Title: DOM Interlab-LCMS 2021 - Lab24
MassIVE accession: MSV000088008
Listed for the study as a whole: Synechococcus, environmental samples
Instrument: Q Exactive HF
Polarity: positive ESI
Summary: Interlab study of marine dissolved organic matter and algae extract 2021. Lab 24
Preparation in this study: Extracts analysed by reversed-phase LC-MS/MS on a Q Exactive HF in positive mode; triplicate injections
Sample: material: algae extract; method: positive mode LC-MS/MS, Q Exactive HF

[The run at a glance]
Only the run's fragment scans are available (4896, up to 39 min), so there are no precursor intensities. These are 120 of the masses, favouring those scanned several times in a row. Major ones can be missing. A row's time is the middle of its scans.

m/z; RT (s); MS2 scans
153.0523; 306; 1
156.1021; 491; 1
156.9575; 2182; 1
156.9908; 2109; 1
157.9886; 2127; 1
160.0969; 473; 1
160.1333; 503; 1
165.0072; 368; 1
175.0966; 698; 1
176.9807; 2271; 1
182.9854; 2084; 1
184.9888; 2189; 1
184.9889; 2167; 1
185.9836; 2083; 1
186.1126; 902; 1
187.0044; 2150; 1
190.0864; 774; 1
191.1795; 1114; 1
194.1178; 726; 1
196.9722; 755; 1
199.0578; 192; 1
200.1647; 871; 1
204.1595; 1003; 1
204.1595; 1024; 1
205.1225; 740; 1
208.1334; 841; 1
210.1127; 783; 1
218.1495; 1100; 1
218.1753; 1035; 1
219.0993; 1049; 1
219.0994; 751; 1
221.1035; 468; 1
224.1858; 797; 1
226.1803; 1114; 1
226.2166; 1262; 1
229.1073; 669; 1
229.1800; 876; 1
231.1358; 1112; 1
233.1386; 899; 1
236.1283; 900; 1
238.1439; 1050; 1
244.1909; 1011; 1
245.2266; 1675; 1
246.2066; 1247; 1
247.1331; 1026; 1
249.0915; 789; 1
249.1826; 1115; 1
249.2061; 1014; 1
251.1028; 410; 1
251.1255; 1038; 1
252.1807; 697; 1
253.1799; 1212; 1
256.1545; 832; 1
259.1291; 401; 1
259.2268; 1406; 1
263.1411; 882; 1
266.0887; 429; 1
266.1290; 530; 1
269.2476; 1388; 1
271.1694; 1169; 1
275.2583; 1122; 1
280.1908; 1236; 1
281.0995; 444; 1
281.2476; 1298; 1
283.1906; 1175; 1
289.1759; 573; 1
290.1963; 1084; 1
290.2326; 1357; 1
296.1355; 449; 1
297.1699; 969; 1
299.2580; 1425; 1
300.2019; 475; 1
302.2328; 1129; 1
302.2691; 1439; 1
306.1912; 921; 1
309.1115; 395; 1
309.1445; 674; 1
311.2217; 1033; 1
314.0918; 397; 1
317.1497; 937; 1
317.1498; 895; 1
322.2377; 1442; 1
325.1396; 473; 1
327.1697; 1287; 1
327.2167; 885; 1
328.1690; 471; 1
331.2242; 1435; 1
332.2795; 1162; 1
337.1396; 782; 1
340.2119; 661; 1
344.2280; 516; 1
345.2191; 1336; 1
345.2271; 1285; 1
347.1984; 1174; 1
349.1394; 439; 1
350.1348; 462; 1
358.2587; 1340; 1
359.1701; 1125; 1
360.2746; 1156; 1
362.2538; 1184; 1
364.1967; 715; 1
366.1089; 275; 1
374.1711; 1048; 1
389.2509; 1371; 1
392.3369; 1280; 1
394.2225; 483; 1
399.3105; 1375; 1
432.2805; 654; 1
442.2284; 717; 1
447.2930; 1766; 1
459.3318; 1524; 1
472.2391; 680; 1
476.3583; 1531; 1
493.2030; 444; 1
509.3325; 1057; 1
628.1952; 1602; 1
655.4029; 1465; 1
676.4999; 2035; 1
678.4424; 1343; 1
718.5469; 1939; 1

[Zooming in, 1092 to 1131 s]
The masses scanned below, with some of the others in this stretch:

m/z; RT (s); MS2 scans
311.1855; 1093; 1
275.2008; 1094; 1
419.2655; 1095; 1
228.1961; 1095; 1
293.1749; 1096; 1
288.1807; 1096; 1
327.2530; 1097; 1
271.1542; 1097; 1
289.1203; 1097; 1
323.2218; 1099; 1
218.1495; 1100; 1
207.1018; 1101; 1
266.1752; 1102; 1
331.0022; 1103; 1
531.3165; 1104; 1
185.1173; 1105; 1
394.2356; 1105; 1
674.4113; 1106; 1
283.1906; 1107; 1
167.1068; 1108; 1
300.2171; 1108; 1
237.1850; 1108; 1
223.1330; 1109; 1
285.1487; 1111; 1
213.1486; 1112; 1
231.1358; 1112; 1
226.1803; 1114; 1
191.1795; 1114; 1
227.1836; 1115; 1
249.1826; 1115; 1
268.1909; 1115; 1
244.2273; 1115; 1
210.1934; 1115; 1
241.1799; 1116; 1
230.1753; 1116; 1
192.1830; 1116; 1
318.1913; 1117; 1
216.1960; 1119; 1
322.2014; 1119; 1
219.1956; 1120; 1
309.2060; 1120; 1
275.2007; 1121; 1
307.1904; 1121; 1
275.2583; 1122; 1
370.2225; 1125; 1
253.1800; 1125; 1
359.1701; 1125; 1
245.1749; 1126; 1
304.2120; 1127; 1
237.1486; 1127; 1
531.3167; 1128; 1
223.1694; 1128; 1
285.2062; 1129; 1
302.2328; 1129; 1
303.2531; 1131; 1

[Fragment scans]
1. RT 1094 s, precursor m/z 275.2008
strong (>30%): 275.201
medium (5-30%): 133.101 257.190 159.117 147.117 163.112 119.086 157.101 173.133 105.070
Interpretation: Ion formula C18H27O2+; adduct and structure open.
Fragment ions: 275.201 = C18H27O2+ precursor; 257.190 = C18H25O+ (loss of H2O); 173.133 = C13H17+; 163.112 = C11H15O+; 159.117 = C12H15+; 157.101 = C12H13+; 147.117 = C11H15+; 133.101 = C10H13+; 119.086 = C9H11+; 105.070 = C8H9+

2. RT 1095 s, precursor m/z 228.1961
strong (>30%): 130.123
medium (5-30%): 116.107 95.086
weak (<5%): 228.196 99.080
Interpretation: Likely formula C13H25NO2 ([M+H]+, ion C13H26NO2+).
Fragment ions: 228.196 = C13H26NO2+ precursor; 130.123 = C7H16NO+ (loss of C6H10O); 116.107 = C6H14NO+; 99.080 = C6H11O+; 95.086 = C7H11+

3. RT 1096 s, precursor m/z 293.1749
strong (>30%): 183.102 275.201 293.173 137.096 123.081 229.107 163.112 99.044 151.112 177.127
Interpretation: Ion formula C17H25O4+; adduct and structure open.
Fragment ions: 293.173 = C17H25O4+ precursor; 183.102 = C10H15O3+; 177.127 = C12H17O+; 163.112 = C11H15O+; 151.112 = C10H15O+; 137.096 = C9H13O+; 123.081 = C8H11O+; 99.044 = C5H7O2+

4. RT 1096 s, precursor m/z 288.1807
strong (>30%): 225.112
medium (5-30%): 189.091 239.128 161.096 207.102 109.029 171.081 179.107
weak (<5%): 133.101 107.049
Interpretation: Ion formula C14H26NO5+; adduct and structure open.
Fragment ions: 239.128 = C13H19O4+; 225.112 = C12H17O4+; 207.102 = C12H15O3+; 189.091 = C12H13O2+; 179.107 = C11H15O2+; 171.081 = C12H11O+; 161.096 = C11H13O+; 133.101 = C10H13+; 109.029 = C6H5O2+; 107.049 = C7H7O+

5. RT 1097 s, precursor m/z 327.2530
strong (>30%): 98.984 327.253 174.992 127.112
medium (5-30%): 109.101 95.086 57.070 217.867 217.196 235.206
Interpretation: Ion formula C19H35O4+; adduct and structure open.
Fragment ions: 327.253 = C19H35O4+ precursor; 235.206 = C16H27O+ (loss of C3H8O3); 217.196 = C16H25+; 127.112 = C8H15O+; 109.101 = C8H13+; 95.086 = C7H11+; 57.070 = C4H9+

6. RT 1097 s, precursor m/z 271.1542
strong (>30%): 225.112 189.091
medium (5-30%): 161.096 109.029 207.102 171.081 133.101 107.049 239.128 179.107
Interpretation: Ion formula C14H23O5+; adduct and structure open.
Fragment ions: 239.128 = C13H19O4+ (loss of CH4O); 225.112 = C12H17O4+ (loss of C2H6O); 207.102 = C12H15O3+; 189.091 = C12H13O2+; 179.107 = C11H15O2+ (loss of C3H8O3); 171.081 = C12H11O+; 161.096 = C11H13O+; 133.101 = C10H13+; 109.029 = C6H5O2+; 107.049 = C7H7O+

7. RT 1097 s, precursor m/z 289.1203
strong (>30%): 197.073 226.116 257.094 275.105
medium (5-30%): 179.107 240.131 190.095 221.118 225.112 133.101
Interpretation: Tentatively COC(=O)C(CCCCCl)(C(=O)OC)C1=CCCC1 or a related isomer (C14H21ClO4, [M+H]+).
Possible structures for C14H21ClO4 [M+H]+ (probability): COC(=O)C(CCCCCl)(C(=O)OC)C1=CCCC1 (10%); other (90%)
Fragment ions: 275.105 = C13H20ClO4+ (loss of CH2); 257.094 = C13H18ClO3+ (loss of CH4O); 225.112 = C12H17O4+ (loss of C2H5Cl); 221.118 = C13H17O3+; 197.073 = C11H14ClO+ (loss of C3H8O3); 179.107 = C11H15O2+; 133.101 = C10H13+

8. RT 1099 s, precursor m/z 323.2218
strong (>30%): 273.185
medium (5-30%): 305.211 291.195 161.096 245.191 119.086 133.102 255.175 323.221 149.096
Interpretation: Ion formula C19H31O4+; adduct and structure open.
Fragment ions: 323.221 = C19H31O4+ precursor; 305.211 = C19H29O3+ (loss of H2O); 291.195 = C18H27O3+ (loss of CH4O); 273.185 = C18H25O2+; 255.175 = C18H23O+; 245.191 = C17H25O+ (loss of C2H6O3); 161.096 = C11H13O+; 149.096 = C10H13O+; 133.102 = C10H13+; 119.086 = C9H11+

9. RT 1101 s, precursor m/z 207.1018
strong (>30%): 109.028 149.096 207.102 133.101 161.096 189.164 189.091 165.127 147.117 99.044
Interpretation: Ion formula C12H15O3+; adduct and structure open.
Fragment ions: 207.102 = C12H15O3+ precursor; 189.091 = C12H13O2+ (loss of H2O); 161.096 = C11H13O+ (loss of CH2O2); 149.096 = C10H13O+ (loss of C2H2O2); 133.101 = C10H13+ (loss of C2H2O3); 109.028 = C6H5O2+ (loss of C6H10O); 99.044 = C5H7O2+

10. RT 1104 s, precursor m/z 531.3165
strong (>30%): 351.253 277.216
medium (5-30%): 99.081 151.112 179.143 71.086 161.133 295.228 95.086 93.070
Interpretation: Tentatively the lipid MGMG 18:3;O (C27H46O10, [M+H]+).
Fragment ions: 351.253 = C21H35O4+; 295.228 = C18H31O3+; 277.216 = C18H29O2+; 179.143 = C12H19O+; 161.133 = C12H17+; 151.112 = C10H15O+; 99.081 = C6H11O+; 95.086 = C7H11+; 93.070 = C7H9+; 71.086 = C5H11+

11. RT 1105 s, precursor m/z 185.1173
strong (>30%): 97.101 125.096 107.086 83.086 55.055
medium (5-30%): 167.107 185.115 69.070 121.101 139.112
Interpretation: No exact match. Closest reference: FA 13:1;O2 ([M+H-H2O]+ 227.1642), shifted by -42.0470 (-C3H6). That gives C10H17O3+. The formula is firmer than the structure.
Fragment ions: 185.115 = C10H17O3+ precursor; 139.112 = C9H15O+ (loss of CH2O2); 125.096 = C8H13O+ (loss of C2H4O2); 107.086 = C8H11+ (loss of C2H6O3); 97.101 = C7H13+ (loss of C3H4O3); 83.086 = C6H11+; 69.070 = C5H9+; 55.055 = C4H7+

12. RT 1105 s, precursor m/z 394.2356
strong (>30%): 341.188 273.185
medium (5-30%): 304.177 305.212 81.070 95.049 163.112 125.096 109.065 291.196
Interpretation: Low-mass fragments fit 163.112 C11H15O+, 125.096 C8H13O+, 109.065 C7H9O+, 95.049 C6H7O+, 81.070 C6H9+. Tentative formulas, best first: C18H37NO6P+, score 0.19. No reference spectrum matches.

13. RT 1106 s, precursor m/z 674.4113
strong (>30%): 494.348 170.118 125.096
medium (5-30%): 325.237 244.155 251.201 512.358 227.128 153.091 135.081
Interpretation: Best ion formula, uncertain: C34H60NO12+.
Fragment ions: 512.358 = C28H50NO7+; 494.348 = C28H48NO6+; 325.237 = C19H33O4+; 251.201 = C16H27O2+; 244.155 = C12H22NO4+; 227.128 = C12H19O4+; 170.118 = C9H16NO2+; 153.091 = C9H13O2+; 135.081 = C9H11O+; 125.096 = C8H13O+

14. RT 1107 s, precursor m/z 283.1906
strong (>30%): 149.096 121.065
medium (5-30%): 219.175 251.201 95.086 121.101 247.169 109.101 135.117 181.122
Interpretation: Ion formula C16H27O4+; adduct and structure open.
Fragment ions: 247.169 = C16H23O2+ (loss of 2 H2O); 219.175 = C15H23O+ (loss of CH2O2 + H2O); 181.122 = C11H17O2+; 149.096 = C10H13O+; 135.117 = C10H15+; 121.065 = C8H9O+; 109.101 = C8H13+; 95.086 = C7H11+

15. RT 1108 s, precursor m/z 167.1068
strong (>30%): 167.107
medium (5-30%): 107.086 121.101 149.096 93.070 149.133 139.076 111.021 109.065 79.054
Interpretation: Likely formula C10H14O2 ([M+H]+, ion C10H15O2+).
Fragment ions: 167.107 = C10H15O2+ precursor; 149.096 = C10H13O+ (loss of H2O); 139.076 = C8H11O2+ (loss of C2H4); 109.065 = C7H9O+ (loss of C3H6O); 107.086 = C8H11+ (loss of C2H4O2); 93.070 = C7H9+ (loss of C3H6O2); 79.054 = C6H7+ (loss of C4H8O2)

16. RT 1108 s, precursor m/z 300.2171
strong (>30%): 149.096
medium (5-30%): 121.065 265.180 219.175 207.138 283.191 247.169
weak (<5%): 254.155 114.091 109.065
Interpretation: Ion formula C16H30NO4+; adduct and structure open.
Fragment ions: 283.191 = C16H27O4+ (loss of NH3); 265.180 = C16H25O3+ (loss of H2O + NH3); 247.169 = C16H23O2+ (loss of 2 H2O + NH3); 219.175 = C15H23O+; 207.138 = C13H19O2+; 149.096 = C10H13O+; 121.065 = C8H9O+; 109.065 = C7H9O+

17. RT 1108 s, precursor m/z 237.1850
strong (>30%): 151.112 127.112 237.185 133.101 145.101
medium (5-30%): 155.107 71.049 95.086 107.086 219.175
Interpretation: Ion formula C15H25O2+; adduct and structure open.
Fragment ions: 237.185 = C15H25O2+ precursor; 219.175 = C15H23O+ (loss of H2O); 155.107 = C9H15O2+ (loss of C6H10); 151.112 = C10H15O+ (loss of C5H10O); 133.101 = C10H13+; 127.112 = C8H15O+; 107.086 = C8H11+; 95.086 = C7H11+; 71.049 = C4H7O+

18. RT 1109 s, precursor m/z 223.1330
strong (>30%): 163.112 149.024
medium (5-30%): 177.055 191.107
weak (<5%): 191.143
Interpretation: Ion formula C13H19O3+; adduct and structure open.
Possible structures for C13H18O3 [M+H]+ (probability): CC(=O)OC1CCCC2=CC(=O)CCC21C (20%); COC(=O)C12CCCCC1=CC(=O)CC2C (13%); other (67%)
Fragment ions: 191.107 = C12H15O2+ (loss of CH4O); 163.112 = C11H15O+ (loss of C2H4O2)

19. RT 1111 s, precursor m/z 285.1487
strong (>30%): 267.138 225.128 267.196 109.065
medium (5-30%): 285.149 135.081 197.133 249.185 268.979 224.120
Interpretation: Ion formula C18H21O3+; adduct and structure open.
Fragment ions: 285.149 = C18H21O3+ precursor; 267.138 = C18H19O2+ (loss of H2O); 225.128 = C16H17O+ (loss of C2H4O2); 197.133 = C15H17+ (loss of C3H4O3); 135.081 = C9H11O+; 109.065 = C7H9O+

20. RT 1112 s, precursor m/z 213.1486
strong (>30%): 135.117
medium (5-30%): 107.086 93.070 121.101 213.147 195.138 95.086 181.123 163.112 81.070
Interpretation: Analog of Methyl jasmonate (CCC=CCC1C(=O)CCC1CC(=O)OC); mass difference -12.0000, -C. Likely C12H20O3, observed as [M+H]+. The link is tentative.
Fragment ions: 213.147 = C12H21O3+ precursor; 195.138 = C12H19O2+ (loss of H2O); 181.123 = C11H17O2+ (loss of CH4O); 163.112 = C11H15O+; 135.117 = C10H15+ (loss of C2H6O3); 107.086 = C8H11+; 95.086 = C7H11+; 93.070 = C7H9+; 81.070 = C6H9+

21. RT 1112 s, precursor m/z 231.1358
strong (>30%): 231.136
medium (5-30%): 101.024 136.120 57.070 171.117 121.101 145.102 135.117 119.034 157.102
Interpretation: Ion formula C13H20NaO2+; adduct and structure open. This ion alone may not settle the call.
Fragment ions: 231.136 = C13H20NaO2+ precursor; 171.117 = C13H15+; 157.102 = C12H13+; 145.102 = C11H13+; 135.117 = C10H15+ (loss of C3H5NaO2); 57.070 = C4H9+

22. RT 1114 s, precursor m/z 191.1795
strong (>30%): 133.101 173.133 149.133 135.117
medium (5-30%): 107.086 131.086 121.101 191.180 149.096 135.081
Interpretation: Ion formula C14H23+; adduct and structure open.
Fragment ions: 191.180 = C14H23+ precursor; 149.133 = C11H17+ (loss of C3H6); 135.117 = C10H15+ (loss of C4H8); 133.101 = C10H13+ (loss of C4H10); 107.086 = C8H11+ (loss of C6H12)

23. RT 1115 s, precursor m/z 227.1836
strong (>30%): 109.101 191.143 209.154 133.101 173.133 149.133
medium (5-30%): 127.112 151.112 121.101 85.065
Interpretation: Likely formula C13H20O2 ([M+NH4]+, ion C13H24NO2+). What was isolated is the M+1 isotope of that ion.

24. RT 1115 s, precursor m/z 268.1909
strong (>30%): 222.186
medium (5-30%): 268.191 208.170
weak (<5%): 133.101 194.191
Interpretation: Ion formula C15H26NO3+; adduct and structure open.
Fragment ions: 268.191 = C15H26NO3+ precursor; 222.186 = C14H24NO+ (loss of CH2O2); 208.170 = C13H22NO+ (loss of C2H4O2); 194.191 = C13H24N+ (loss of C2H2O3); 133.101 = C10H13+

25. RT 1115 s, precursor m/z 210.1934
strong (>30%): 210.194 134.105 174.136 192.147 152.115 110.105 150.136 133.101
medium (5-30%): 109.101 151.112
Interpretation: Ion formula C14H25O+; adduct and structure open. What was isolated is the M+1 isotope of that ion.

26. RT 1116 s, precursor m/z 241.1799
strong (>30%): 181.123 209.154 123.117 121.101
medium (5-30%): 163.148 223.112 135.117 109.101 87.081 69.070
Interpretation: Ion formula C14H25O3+; adduct and structure open.
Fragment ions: 209.154 = C13H21O2+ (loss of CH4O); 181.123 = C11H17O2+ (loss of C3H8O); 163.148 = C12H19+ (loss of C2H6O3); 135.117 = C10H15+; 123.117 = C9H15+; 109.101 = C8H13+; 87.081 = C5H11O+; 69.070 = C5H9+

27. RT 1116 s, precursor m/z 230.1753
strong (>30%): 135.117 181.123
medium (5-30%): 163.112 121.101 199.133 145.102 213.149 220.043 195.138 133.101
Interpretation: Likely formula C12H20O3 ([M+NH4]+, ion C12H24NO3+).
Fragment ions: 213.149 = C12H21O3+ (loss of NH3); 199.133 = C11H19O3+ (loss of CH5N); 195.138 = C12H19O2+ (loss of H2O + NH3); 181.123 = C11H17O2+; 163.112 = C11H15O+; 145.102 = C11H13+; 135.117 = C10H15+; 133.101 = C10H13+

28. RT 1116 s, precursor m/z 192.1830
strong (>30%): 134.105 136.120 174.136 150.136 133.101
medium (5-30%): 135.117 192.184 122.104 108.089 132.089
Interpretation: Ion formula C14H23+; adduct and structure open. What was isolated is the M+1 isotope of that ion.

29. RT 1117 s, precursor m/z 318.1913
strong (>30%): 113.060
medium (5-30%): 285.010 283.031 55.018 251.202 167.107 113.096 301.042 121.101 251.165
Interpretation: Tentative formulas, best first: C15H28NO6+, score 0.59. If right, neutral C15H27NO6, [M+H]+. Assuming C15H28NO6+: fragment formulas: 167.107 C10H15O2+, 113.096 C7H13O+, 113.060 C6H9O2+, 55.018 C3H3O+. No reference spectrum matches.

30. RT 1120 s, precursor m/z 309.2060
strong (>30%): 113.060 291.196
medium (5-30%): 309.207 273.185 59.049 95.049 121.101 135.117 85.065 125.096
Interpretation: Ion formula C18H29O4+; adduct and structure open.
Fragment ions: 309.207 = C18H29O4+ precursor; 291.196 = C18H27O3+ (loss of H2O); 273.185 = C18H25O2+ (loss of 2 H2O); 135.117 = C10H15+; 125.096 = C8H13O+; 113.060 = C6H9O2+; 95.049 = C6H7O+; 85.065 = C5H9O+; 59.049 = C3H7O+

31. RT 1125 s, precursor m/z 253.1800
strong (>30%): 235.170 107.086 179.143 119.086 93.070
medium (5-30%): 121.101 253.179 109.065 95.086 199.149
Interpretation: Ion formula C15H25O3+; adduct and structure open.
Fragment ions: 253.179 = C15H25O3+ precursor; 235.170 = C15H23O2+ (loss of H2O); 199.149 = C15H19+ (loss of 3 H2O); 179.143 = C12H19O+ (loss of C3H6O2); 119.086 = C9H11+; 109.065 = C7H9O+; 107.086 = C8H11+; 95.086 = C7H11+; 93.070 = C7H9+

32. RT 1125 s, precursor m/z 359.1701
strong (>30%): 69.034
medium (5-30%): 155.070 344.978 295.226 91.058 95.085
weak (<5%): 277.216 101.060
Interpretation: Tentative formulas, best first: C17H27O8+, score 0.52. If right, neutral C17H26O8, [M+H]+. Assuming C17H27O8+: assigned product ions: 155.070 C8H11O3+, 101.060 C5H9O2+, 95.085 C7H11+, 69.034 C4H5O+. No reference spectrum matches.

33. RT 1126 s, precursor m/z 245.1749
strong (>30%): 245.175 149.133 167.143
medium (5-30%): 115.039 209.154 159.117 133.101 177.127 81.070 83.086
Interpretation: Likely formula C13H24O4 ([M+H]+, ion C13H25O4+).
Possible structures for C13H24O4 [M+H]+ (probability): 12-methoxy-12-oxododecanoic acid, COC(=O)CCCCCCCCCCC(=O)O (8%); Brassylic acid, O=C(O)CCCCCCCCCCCC(=O)O (3%); other (89%)
Fragment ions: 245.175 = C13H25O4+ precursor; 209.154 = C13H21O2+ (loss of 2 H2O); 177.127 = C12H17O+; 167.143 = C11H19O+ (loss of C2H6O3); 159.117 = C12H15+; 149.133 = C11H17+; 133.101 = C10H13+; 115.039 = C5H7O3+; 83.086 = C6H11+; 81.070 = C6H9+

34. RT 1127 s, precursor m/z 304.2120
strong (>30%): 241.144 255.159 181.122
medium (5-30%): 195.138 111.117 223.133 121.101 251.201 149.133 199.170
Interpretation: Likely formula C15H26O5 ([M+NH4]+, ion C15H30NO5+).
Fragment ions: 255.159 = C14H23O4+; 241.144 = C13H21O4+; 223.133 = C13H19O3+; 199.170 = C12H23O2+; 195.138 = C12H19O2+; 149.133 = C11H17+; 111.117 = C8H15+

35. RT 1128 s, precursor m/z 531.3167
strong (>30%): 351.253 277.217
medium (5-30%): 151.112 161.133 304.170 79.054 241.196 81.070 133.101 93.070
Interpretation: Tentatively the lipid MGMG 18:3;O (C27H46O10, [M+H]+).
Fragment ions: 351.253 = C21H35O4+; 277.217 = C18H29O2+; 241.196 = C18H25+; 161.133 = C12H17+; 151.112 = C10H15O+; 133.101 = C10H13+; 93.070 = C7H9+; 81.070 = C6H9+; 79.054 = C6H7+

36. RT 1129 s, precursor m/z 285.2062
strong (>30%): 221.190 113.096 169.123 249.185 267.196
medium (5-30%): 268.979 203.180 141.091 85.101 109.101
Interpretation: Ion formula C16H29O4+; adduct and structure open.
Fragment ions: 267.196 = C16H27O3+ (loss of H2O); 249.185 = C16H25O2+ (loss of 2 H2O); 221.190 = C15H25O+ (loss of CH2O2 + H2O); 203.180 = C15H23+; 169.123 = C10H17O2+; 141.091 = C8H13O2+; 113.096 = C7H13O+; 109.101 = C8H13+; 85.101 = C6H13+

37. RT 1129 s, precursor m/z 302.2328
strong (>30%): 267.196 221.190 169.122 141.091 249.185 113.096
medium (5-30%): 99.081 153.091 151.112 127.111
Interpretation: Likely formula C16H28O4 ([M+NH4]+, ion C16H32NO4+).
Possible structures for C16H28O4 [M+NH4]+ (probability): CCCCCC(=O)CCCC(=O)CCCCCC(=O)O (in silico) (20%); other (80%)
Fragment ions: 267.196 = C16H27O3+ (loss of H2O + NH3); 249.185 = C16H25O2+ (loss of 2 H2O + NH3); 221.190 = C15H25O+; 169.122 = C10H17O2+; 153.091 = C9H13O2+; 151.112 = C10H15O+; 141.091 = C8H13O2+; 127.111 = C8H15O+; 113.096 = C7H13O+; 99.081 = C6H11O+

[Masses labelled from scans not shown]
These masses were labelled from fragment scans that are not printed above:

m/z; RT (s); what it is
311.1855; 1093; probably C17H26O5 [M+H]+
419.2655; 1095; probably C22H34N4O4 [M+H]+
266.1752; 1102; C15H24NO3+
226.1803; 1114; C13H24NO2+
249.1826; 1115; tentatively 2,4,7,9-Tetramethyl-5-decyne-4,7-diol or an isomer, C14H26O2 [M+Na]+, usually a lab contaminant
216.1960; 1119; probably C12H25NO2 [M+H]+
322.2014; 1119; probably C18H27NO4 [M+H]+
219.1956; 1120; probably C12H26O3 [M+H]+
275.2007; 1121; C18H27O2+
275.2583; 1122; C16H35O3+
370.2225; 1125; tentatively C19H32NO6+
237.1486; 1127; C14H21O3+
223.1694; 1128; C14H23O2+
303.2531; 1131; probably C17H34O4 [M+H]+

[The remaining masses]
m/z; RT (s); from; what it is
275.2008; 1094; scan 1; C18H27O2+
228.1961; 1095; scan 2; probably C13H25NO2 [M+H]+
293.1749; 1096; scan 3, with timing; probably [M+H-H2O]+ of the molecule that gives 311.1855 (C17H26O5)
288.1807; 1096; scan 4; C14H26NO5+
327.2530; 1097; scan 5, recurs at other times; C19H35O4+ (perhaps background, or a peak's tail)
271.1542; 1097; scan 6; C14H23O5+
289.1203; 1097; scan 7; tentatively COC(=O)C(CCCCCl)(C(=O)OC)C1=CCCC1 or an isomer, C14H21ClO4 [M+H]+
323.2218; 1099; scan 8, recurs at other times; C19H31O4+ (perhaps background, or a peak's tail)
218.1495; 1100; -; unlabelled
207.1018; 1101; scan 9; C12H15O3+
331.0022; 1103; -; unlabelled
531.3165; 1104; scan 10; tentatively MGMG 18:3;O, C27H46O10 [M+H]+
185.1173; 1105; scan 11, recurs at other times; C10H17O3+ (perhaps background, or a peak's tail)
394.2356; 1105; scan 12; unlabelled
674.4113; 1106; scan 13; tentatively C34H60NO12+
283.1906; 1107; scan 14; C16H27O4+
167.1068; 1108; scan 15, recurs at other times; probably C10H14O2 [M+H]+ (perhaps background, or a peak's tail)
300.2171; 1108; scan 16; C16H30NO4+
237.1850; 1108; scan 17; C15H25O2+
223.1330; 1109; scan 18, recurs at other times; C13H19O3+ (perhaps background, or a peak's tail)
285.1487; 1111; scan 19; C18H21O3+
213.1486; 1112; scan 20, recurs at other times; probably C12H20O3 [M+H]+ (perhaps background, or a peak's tail)
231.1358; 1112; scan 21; probably C13H20NaO2+
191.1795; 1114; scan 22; C14H23+
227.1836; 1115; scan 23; perhaps an isotope peak of C13H24NO2+
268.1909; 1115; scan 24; C15H26NO3+
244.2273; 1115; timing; probably [M+NH4]+ of the molecule that gives 249.1826 (tentatively 2,4,7,9-Tetramethyl-5-decyne-4,7-diol or an isomer), usually a lab contaminant
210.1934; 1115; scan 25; perhaps an isotope peak of C14H25O+
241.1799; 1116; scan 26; C14H25O3+
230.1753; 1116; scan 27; probably C12H20O3 [M+NH4]+
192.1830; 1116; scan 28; perhaps an isotope peak of C14H23+
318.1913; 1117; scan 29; unlabelled
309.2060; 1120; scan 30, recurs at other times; C18H29O4+ (perhaps background, or a peak's tail)
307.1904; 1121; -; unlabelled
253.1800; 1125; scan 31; C15H25O3+
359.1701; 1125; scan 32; unlabelled
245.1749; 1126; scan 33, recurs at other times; probably C13H24O4 [M+H]+ (perhaps background, or a peak's tail)
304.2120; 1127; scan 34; probably C15H26O5 [M+NH4]+
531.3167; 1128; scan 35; tentatively MGMG 18:3;O, C27H46O10 [M+H]+
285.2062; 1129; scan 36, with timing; probably [M+H]+ of the molecule that gives 302.2328 (C16H28O4)
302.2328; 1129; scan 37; probably C16H28O4 [M+NH4]+

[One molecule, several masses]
- At 1093 s, 2 masses probably come from one molecule, C17H26O5: 311.1855 [M+H]+ and 293.1749 [M+H-H2O]+.
- At 1115 s, 2 masses probably come from one molecule, tentatively 2,4,7,9-Tetramethyl-5-decyne-4,7-diol or an isomer (C14H26O2), usually a lab contaminant: 249.1826 [M+Na]+ and 244.2273 [M+NH4]+.
- At 1129 s, 2 masses probably come from one molecule, C16H28O4: 302.2328 [M+NH4]+ and 285.2062 [M+H]+.